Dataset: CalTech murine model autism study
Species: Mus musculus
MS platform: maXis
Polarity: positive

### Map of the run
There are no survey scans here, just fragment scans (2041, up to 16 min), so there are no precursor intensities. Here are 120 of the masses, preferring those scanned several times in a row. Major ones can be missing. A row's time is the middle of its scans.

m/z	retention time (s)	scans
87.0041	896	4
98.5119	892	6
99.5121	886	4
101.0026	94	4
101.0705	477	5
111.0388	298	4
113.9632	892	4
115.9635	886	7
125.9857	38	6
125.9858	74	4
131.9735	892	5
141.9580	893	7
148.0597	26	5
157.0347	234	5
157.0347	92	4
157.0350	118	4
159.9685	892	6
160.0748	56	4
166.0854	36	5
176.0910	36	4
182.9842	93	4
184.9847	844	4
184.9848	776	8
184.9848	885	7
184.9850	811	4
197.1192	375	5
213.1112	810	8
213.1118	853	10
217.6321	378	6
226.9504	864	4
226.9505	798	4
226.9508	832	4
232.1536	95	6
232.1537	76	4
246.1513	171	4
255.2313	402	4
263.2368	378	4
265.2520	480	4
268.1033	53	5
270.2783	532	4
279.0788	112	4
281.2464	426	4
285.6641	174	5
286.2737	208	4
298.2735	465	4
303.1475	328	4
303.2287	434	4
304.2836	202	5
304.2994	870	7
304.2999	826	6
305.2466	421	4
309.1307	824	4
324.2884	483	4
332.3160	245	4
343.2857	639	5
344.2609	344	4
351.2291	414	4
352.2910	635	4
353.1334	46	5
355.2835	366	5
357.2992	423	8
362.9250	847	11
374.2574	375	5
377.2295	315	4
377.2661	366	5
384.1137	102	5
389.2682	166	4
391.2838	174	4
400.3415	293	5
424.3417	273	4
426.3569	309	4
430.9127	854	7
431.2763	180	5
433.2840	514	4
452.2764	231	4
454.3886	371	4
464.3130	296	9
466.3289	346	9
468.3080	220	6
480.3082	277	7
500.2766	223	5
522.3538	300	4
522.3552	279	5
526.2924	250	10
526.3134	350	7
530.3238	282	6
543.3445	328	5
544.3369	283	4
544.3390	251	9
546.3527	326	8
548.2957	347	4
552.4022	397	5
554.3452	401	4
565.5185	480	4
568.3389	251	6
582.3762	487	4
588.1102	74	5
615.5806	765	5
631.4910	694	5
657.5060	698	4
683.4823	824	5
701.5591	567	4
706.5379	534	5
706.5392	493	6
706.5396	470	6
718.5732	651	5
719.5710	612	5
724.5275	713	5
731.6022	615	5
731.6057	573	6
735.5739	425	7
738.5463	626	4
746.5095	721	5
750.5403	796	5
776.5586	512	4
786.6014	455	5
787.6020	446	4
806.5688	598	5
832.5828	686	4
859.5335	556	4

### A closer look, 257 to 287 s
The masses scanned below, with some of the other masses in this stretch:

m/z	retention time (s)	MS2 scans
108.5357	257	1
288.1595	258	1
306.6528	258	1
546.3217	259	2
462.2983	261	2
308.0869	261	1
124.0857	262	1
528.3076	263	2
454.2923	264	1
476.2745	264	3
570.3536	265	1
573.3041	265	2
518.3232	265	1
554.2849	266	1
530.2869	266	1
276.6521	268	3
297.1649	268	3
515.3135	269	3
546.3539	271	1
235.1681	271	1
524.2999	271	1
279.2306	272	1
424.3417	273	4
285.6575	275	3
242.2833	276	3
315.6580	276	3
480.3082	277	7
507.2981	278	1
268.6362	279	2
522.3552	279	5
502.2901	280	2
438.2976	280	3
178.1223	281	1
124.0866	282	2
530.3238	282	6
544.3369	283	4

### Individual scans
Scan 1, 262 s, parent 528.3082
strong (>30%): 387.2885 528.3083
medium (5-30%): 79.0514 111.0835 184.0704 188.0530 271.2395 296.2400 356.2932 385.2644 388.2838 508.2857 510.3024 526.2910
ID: Tentative composition C27H47NO7P+. (p = 0.86).
Assigned peaks:
  m/z 528.3083 C27H47NO7P+ precursor
  m/z 388.2838 C24H38NO3+
  m/z 387.2885 C25H39O3+
  m/z 356.2932 C24H38NO+
  m/z 271.2395 C20H31+

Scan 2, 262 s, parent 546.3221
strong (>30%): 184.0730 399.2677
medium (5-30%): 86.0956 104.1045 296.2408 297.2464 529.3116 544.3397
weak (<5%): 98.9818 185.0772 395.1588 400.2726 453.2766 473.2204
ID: Tentative composition C27H49NO8P+. This scan alone may not settle the call. (p = 0.72).
Assigned peaks:
  m/z 453.2766 C25H42O5P+ loss of C2H7NO3
  m/z 184.0730 C5H15NO4P+
  m/z 86.0956 C5H12N+

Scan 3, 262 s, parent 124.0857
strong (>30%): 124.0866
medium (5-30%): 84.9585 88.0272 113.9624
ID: Tentative composition C6H10N3+. This scan alone may not settle the call.

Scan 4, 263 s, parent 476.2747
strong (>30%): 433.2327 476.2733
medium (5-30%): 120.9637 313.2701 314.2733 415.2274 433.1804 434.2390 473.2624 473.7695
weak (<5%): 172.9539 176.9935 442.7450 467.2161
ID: A weak lead: LPE 16:0, C21H44NO7P, [M+Na]+. (p = 0.52).
Assigned peaks:
  m/z 476.2733 C21H44NNaO7P+ precursor
  m/z 433.2327 C19H39NaO7P+ loss of C2H5N
  m/z 313.2701 C19H37O3+

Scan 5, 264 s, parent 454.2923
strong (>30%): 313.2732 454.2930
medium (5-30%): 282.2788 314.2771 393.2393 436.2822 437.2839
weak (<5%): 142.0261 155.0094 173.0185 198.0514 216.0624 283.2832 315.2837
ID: Comes out with scan 4, and the two masses fit one molecule, C21H44NO7P, as [M+Na]+ there and [M+H]+ here. Level 3: LPE 16:0 | C21H44NO7P | [M+H]+.
Assigned peaks:
  m/z 454.2930 C21H45NO7P+ precursor
  m/z 436.2822 C21H43NO6P+ loss of H2O
  m/z 393.2393 C19H38O6P+ loss of C2H7NO
  m/z 313.2732 C19H37O3+
  m/z 282.2788 C18H36NO+
  m/z 216.0624 C5H15NO6P+

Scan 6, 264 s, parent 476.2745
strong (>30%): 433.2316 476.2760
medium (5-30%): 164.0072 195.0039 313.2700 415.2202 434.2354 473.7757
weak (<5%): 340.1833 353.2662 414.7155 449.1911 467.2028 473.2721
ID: Comes out with scan 5, and together they fit one molecule, C21H44NO7P, as [M+H]+ there and [M+Na]+ here. Likely the lipid LPE 16:0 (C21H44NO7P, [M+Na]+). (p = 0.73).
Assigned peaks:
  m/z 476.2760 C21H44NNaO7P+ precursor
  m/z 433.2316 C19H39NaO7P+ loss of C2H5N
  m/z 415.2202 C19H37NaO6P+ loss of C2H7NO
  m/z 353.2662 C19H38NaO4+
  m/z 313.2700 C19H37O3+
  m/z 164.0072 C2H8NNaO4P+

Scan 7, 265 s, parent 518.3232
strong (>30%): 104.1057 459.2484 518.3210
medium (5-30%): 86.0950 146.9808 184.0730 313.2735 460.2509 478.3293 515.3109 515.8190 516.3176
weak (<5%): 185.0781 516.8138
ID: [M+Na]+ of LPC 16:0, C24H50NO7P. (p = 0.91).
Assigned peaks:
  m/z 518.3210 C24H50NNaO7P+ precursor
  m/z 459.2484 C21H41NaO7P+ loss of C3H9N
  m/z 313.2735 C19H37O3+
  m/z 146.9808 C2H5NaO4P+
  m/z 104.1057 C5H14NO+
  m/z 86.0950 C5H12N+

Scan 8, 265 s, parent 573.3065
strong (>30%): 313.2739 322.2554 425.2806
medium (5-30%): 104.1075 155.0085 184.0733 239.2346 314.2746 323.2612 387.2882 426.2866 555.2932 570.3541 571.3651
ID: A weak lead: LPI 16:0, C25H49O12P, [M+H]+. (p = 0.58).
Assigned peaks:
  m/z 555.2932 C25H48O11P+ loss of H2O
  m/z 425.2806 C24H42O4P+
  m/z 313.2739 C19H37O3+
  m/z 239.2346 C16H31O+
  m/z 155.0085 C3H8O5P+

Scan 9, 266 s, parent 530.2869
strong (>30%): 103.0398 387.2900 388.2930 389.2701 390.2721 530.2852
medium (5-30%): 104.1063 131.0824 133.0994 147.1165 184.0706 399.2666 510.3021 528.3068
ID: Tentative composition C26H45NO8P+. (p = 0.82).
Assigned peaks:
  m/z 530.2852 C26H45NO8P+ precursor
  m/z 399.2666 C22H40O4P+
  m/z 389.2701 C24H37O4+
  m/z 387.2900 C25H39O3+
  m/z 147.1165 C11H15+
  m/z 133.0994 C10H13+
  m/z 104.1063 C5H14NO+
  m/z 103.0398 C4H7O3+

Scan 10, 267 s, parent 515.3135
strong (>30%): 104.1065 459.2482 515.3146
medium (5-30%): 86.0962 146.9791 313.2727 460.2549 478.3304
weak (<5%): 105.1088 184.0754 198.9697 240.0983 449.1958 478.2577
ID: Precursor loses C4H8 to 459.2482. Small ions: 104.1065 C5H14NO+, 86.0962 C5H12N+. Often a marker: 104.1065 (choline); isomers are possible. Formula candidates: C26H47N2O6S+, score 0.18. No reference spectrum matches.

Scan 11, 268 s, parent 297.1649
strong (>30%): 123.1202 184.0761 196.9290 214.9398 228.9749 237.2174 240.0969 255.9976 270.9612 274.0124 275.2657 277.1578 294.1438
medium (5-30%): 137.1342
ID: Precursor loses HF to 277.1578. Formula: undetermined. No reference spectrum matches.

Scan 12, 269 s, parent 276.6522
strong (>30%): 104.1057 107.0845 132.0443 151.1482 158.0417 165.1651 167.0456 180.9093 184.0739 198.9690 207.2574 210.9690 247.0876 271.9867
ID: Formula: undetermined. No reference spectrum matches.

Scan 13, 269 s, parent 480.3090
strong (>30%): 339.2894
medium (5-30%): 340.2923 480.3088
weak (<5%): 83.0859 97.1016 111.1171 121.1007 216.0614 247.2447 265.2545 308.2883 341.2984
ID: Level 3: LPE 18:1 | C23H46NO7P | [M+H]+.
Assigned peaks:
  m/z 480.3088 C23H47NO7P+ precursor
  m/z 339.2894 C21H39O3+

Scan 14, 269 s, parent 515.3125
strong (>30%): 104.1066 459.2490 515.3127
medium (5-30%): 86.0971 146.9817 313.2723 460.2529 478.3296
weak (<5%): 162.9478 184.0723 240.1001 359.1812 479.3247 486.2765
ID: Tentative composition C26H47N2O6S+. Another ion of the same compound would help confirm this. (p = 0.64).
Assigned peaks:
  m/z 515.3127 C26H47N2O6S+ precursor
  m/z 459.2490 C22H39N2O6S+ loss of C4H8
  m/z 313.2723 C19H37O3+
  m/z 240.1001 C15H14NO2+
  m/z 104.1066 C5H14NO+
  m/z 86.0971 C5H12N+

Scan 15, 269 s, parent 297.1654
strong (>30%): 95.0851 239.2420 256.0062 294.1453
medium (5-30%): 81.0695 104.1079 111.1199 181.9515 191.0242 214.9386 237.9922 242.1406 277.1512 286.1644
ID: Tentative composition C14H26NaO5+. This spectrum alone may not be enough to confirm it. Much of the strong signal is not assigned to this ion.

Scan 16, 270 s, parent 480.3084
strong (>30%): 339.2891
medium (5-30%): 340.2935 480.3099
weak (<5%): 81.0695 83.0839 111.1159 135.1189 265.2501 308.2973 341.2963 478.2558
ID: Lipid: LPE 18:1 (C23H46NO7P, [M+H]+).
Assigned peaks:
  m/z 480.3099 C23H47NO7P+ precursor
  m/z 339.2891 C21H39O3+

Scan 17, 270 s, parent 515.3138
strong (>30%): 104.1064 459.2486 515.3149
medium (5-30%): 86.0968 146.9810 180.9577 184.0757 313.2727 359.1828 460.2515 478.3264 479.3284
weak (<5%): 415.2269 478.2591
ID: Precursor loses C4H8 to 459.2486. Small ions: 104.1064 C5H14NO+, 86.0968 C5H12N+. Often a marker: 104.1064 (choline); isomers are possible. Formula: undetermined. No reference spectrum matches.

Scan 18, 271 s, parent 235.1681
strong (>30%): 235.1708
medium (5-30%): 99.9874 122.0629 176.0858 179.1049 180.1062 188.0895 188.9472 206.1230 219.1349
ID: Tentative composition C15H23O2+. This scan alone may not settle the call.

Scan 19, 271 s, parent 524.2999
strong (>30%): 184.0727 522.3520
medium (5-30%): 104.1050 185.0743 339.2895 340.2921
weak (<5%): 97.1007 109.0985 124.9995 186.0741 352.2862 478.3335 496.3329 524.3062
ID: C24H47NO9P+; most likely C24H46NO9P as [M+H]+. No structure assigned. (p = 0.94).
Assigned peaks:
  m/z 339.2895 C21H39O3+
  m/z 184.0727 C5H15NO4P+

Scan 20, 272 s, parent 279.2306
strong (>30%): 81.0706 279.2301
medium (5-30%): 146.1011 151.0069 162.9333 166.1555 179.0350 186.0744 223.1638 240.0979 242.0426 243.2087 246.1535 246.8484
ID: Ion formula C18H31O2+; adduct and structure open. This scan alone may not settle the call.

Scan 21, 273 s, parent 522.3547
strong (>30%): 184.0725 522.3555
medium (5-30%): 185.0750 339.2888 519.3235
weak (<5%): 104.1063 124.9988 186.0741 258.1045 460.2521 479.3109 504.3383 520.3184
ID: LPC 18:1, C26H52NO7P, [M+H]+; lysophosphatidylcholine by its class-specific fragments.
Assigned peaks:
  m/z 522.3555 C26H53NO7P+ precursor
  m/z 339.2888 C21H39O3+
  m/z 184.0725 C5H15NO4P+

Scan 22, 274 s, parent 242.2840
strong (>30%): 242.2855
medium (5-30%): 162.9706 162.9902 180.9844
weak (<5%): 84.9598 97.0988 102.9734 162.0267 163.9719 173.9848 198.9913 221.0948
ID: Tentative composition C16H36N+.

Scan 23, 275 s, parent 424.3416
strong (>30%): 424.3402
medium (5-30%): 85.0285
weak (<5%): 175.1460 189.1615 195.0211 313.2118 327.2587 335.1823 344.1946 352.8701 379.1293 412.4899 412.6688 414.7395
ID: Tentative composition C25H46NO4+.

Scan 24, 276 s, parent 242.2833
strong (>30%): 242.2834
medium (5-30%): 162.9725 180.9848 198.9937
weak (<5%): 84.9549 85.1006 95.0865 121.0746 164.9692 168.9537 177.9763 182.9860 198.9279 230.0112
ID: Tentative composition C16H36N+.

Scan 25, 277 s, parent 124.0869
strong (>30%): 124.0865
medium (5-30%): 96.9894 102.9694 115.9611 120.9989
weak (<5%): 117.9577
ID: Tentative composition C6H10N3+.

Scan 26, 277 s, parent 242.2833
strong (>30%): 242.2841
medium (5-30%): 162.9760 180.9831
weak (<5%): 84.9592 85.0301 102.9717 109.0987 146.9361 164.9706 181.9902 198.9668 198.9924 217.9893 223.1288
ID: Ion formula C16H36N+; adduct and structure open. This scan alone may not settle the call.

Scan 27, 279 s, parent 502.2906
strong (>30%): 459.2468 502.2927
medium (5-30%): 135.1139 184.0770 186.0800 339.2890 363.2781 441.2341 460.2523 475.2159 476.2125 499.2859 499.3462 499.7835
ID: Comes out with scan 13, and together they fit one molecule, C23H46NO7P, as [M+H]+ there and [M+Na]+ here. That would make the ion C23H46NNaO7P+.

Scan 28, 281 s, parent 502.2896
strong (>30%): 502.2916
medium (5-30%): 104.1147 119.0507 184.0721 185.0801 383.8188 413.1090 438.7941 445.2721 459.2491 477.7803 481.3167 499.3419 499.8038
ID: This mass peaks at the same time as that of scan 13, and together they fit one molecule, C23H46NO7P, as [M+H]+ there and [M+Na]+ here. That would make the ion C23H46NNaO7P+.

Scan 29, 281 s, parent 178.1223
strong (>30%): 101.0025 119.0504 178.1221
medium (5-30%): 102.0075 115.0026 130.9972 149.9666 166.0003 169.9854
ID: Tentative composition C11H16NO+. This scan alone may not settle the call.

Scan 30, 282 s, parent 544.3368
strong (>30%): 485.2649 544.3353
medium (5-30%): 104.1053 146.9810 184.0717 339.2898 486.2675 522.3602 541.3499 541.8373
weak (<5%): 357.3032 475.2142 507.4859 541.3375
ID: Elutes with scan 21, and together they fit one molecule, C26H52NO7P, as [M+H]+ there and [M+Na]+ here. That would make the ion C26H52NNaO7P+.
Assigned peaks:
  m/z 544.3353 C26H52NNaO7P+ precursor
  m/z 485.2649 C23H43NaO7P+ loss of C3H9N
  m/z 339.2898 C21H39O3+
  m/z 146.9810 C2H5NaO4P+
  m/z 104.1053 C5H14NO+

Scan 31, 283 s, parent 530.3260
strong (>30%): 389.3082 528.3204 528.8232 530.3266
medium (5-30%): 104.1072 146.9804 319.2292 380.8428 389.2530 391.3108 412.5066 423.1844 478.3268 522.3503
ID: Tentative composition C27H49NO7P+. This scan alone may not settle the call. Much of the strong signal is not assigned to this ion.

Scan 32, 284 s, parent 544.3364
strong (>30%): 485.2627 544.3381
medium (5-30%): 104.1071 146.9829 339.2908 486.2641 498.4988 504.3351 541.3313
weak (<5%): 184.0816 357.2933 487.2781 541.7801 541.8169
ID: Comes out with scan 21, and the two masses fit one molecule, C26H52NO7P, as [M+H]+ there and [M+Na]+ here. A weak lead: LPC 18:1, C26H52NO7P, [M+Na]+. (p = 0.58).
Assigned peaks:
  m/z 544.3381 C26H52NNaO7P+ precursor
  m/z 487.2781 C23H45NaO7P+ loss of C3H7N
  m/z 485.2627 C23H43NaO7P+ loss of C3H9N
  m/z 146.9829 C4H4O4P+
  m/z 104.1071 C5H14NO+

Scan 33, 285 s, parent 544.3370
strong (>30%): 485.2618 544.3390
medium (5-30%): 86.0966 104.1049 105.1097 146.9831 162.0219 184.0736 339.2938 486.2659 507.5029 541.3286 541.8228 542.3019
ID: This mass peaks at the same time as that of scan 21, and together they fit one molecule, C26H52NO7P, as [M+H]+ there and [M+Na]+ here. That would make the ion C26H52NNaO7P+.
Assigned peaks:
  m/z 544.3390 C26H52NNaO7P+ precursor
  m/z 485.2618 C23H43NaO7P+ loss of C3H9N
  m/z 146.9831 C4H4O4P+
  m/z 86.0966 C5H12N+

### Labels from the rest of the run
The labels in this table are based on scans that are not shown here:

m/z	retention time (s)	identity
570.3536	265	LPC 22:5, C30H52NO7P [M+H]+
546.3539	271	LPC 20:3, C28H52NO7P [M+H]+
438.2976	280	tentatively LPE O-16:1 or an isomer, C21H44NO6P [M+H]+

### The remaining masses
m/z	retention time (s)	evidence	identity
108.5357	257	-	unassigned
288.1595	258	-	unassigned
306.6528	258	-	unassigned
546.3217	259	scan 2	tentatively C27H49NO8P+
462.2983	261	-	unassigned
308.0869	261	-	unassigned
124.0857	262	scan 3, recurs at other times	tentatively C6H10N3+ (perhaps background, or a peak's tail)
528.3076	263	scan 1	tentatively C27H47NO7P+
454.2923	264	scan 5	LPE 16:0, C21H44NO7P [M+H]+
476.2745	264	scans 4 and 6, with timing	probably [M+Na]+ of the molecule that gives 454.2923 (LPE 16:0)
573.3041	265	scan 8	tentatively LPI 16:0, C25H49O12P [M+H]+
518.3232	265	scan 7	LPC 16:0, C24H50NO7P [M+Na]+
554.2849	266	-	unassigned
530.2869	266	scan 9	tentatively C26H45NO8P+
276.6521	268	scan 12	unassigned
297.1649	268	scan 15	tentatively C14H26NaO5+ (the spectrum may be mixed)
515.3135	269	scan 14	tentatively C26H47N2O6S+
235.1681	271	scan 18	tentatively C15H23O2+
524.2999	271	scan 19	probably C24H46NO9P [M+H]+
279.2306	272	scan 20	probably C18H31O2+
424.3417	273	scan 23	tentatively C25H46NO4+
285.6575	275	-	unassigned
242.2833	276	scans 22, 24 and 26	tentatively C16H36N+
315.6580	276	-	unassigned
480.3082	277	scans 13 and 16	LPE 18:1, C23H46NO7P [M+H]+
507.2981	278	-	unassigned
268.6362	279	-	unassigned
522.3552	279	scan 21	LPC 18:1, C26H52NO7P [M+H]+
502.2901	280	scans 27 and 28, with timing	probably [M+Na]+ of the molecule that gives 480.3082 (LPE 18:1)
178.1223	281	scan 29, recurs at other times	tentatively C11H16NO+ (perhaps background, or a peak's tail)
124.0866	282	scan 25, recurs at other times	tentatively C6H10N3+ (perhaps background, or a peak's tail)
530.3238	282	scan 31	tentatively C27H49NO7P+ (the spectrum may be mixed)
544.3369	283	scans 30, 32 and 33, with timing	probably [M+Na]+ of the molecule that gives 522.3552 (LPC 18:1)

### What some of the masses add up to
- At 264 s, 2 masses probably come from one molecule, LPE 16:0 (C21H44NO7P): 454.2923 [M+H]+ and 476.2745 [M+Na]+.
- At 277 s, 2 masses probably come from one molecule, LPE 18:1 (C23H46NO7P): 480.3082 [M+H]+ and 502.2901 [M+Na]+.
- At 279 s, 2 masses probably come from one molecule, LPC 18:1 (C26H52NO7P): 522.3552 [M+H]+ and 544.3369 [M+Na]+.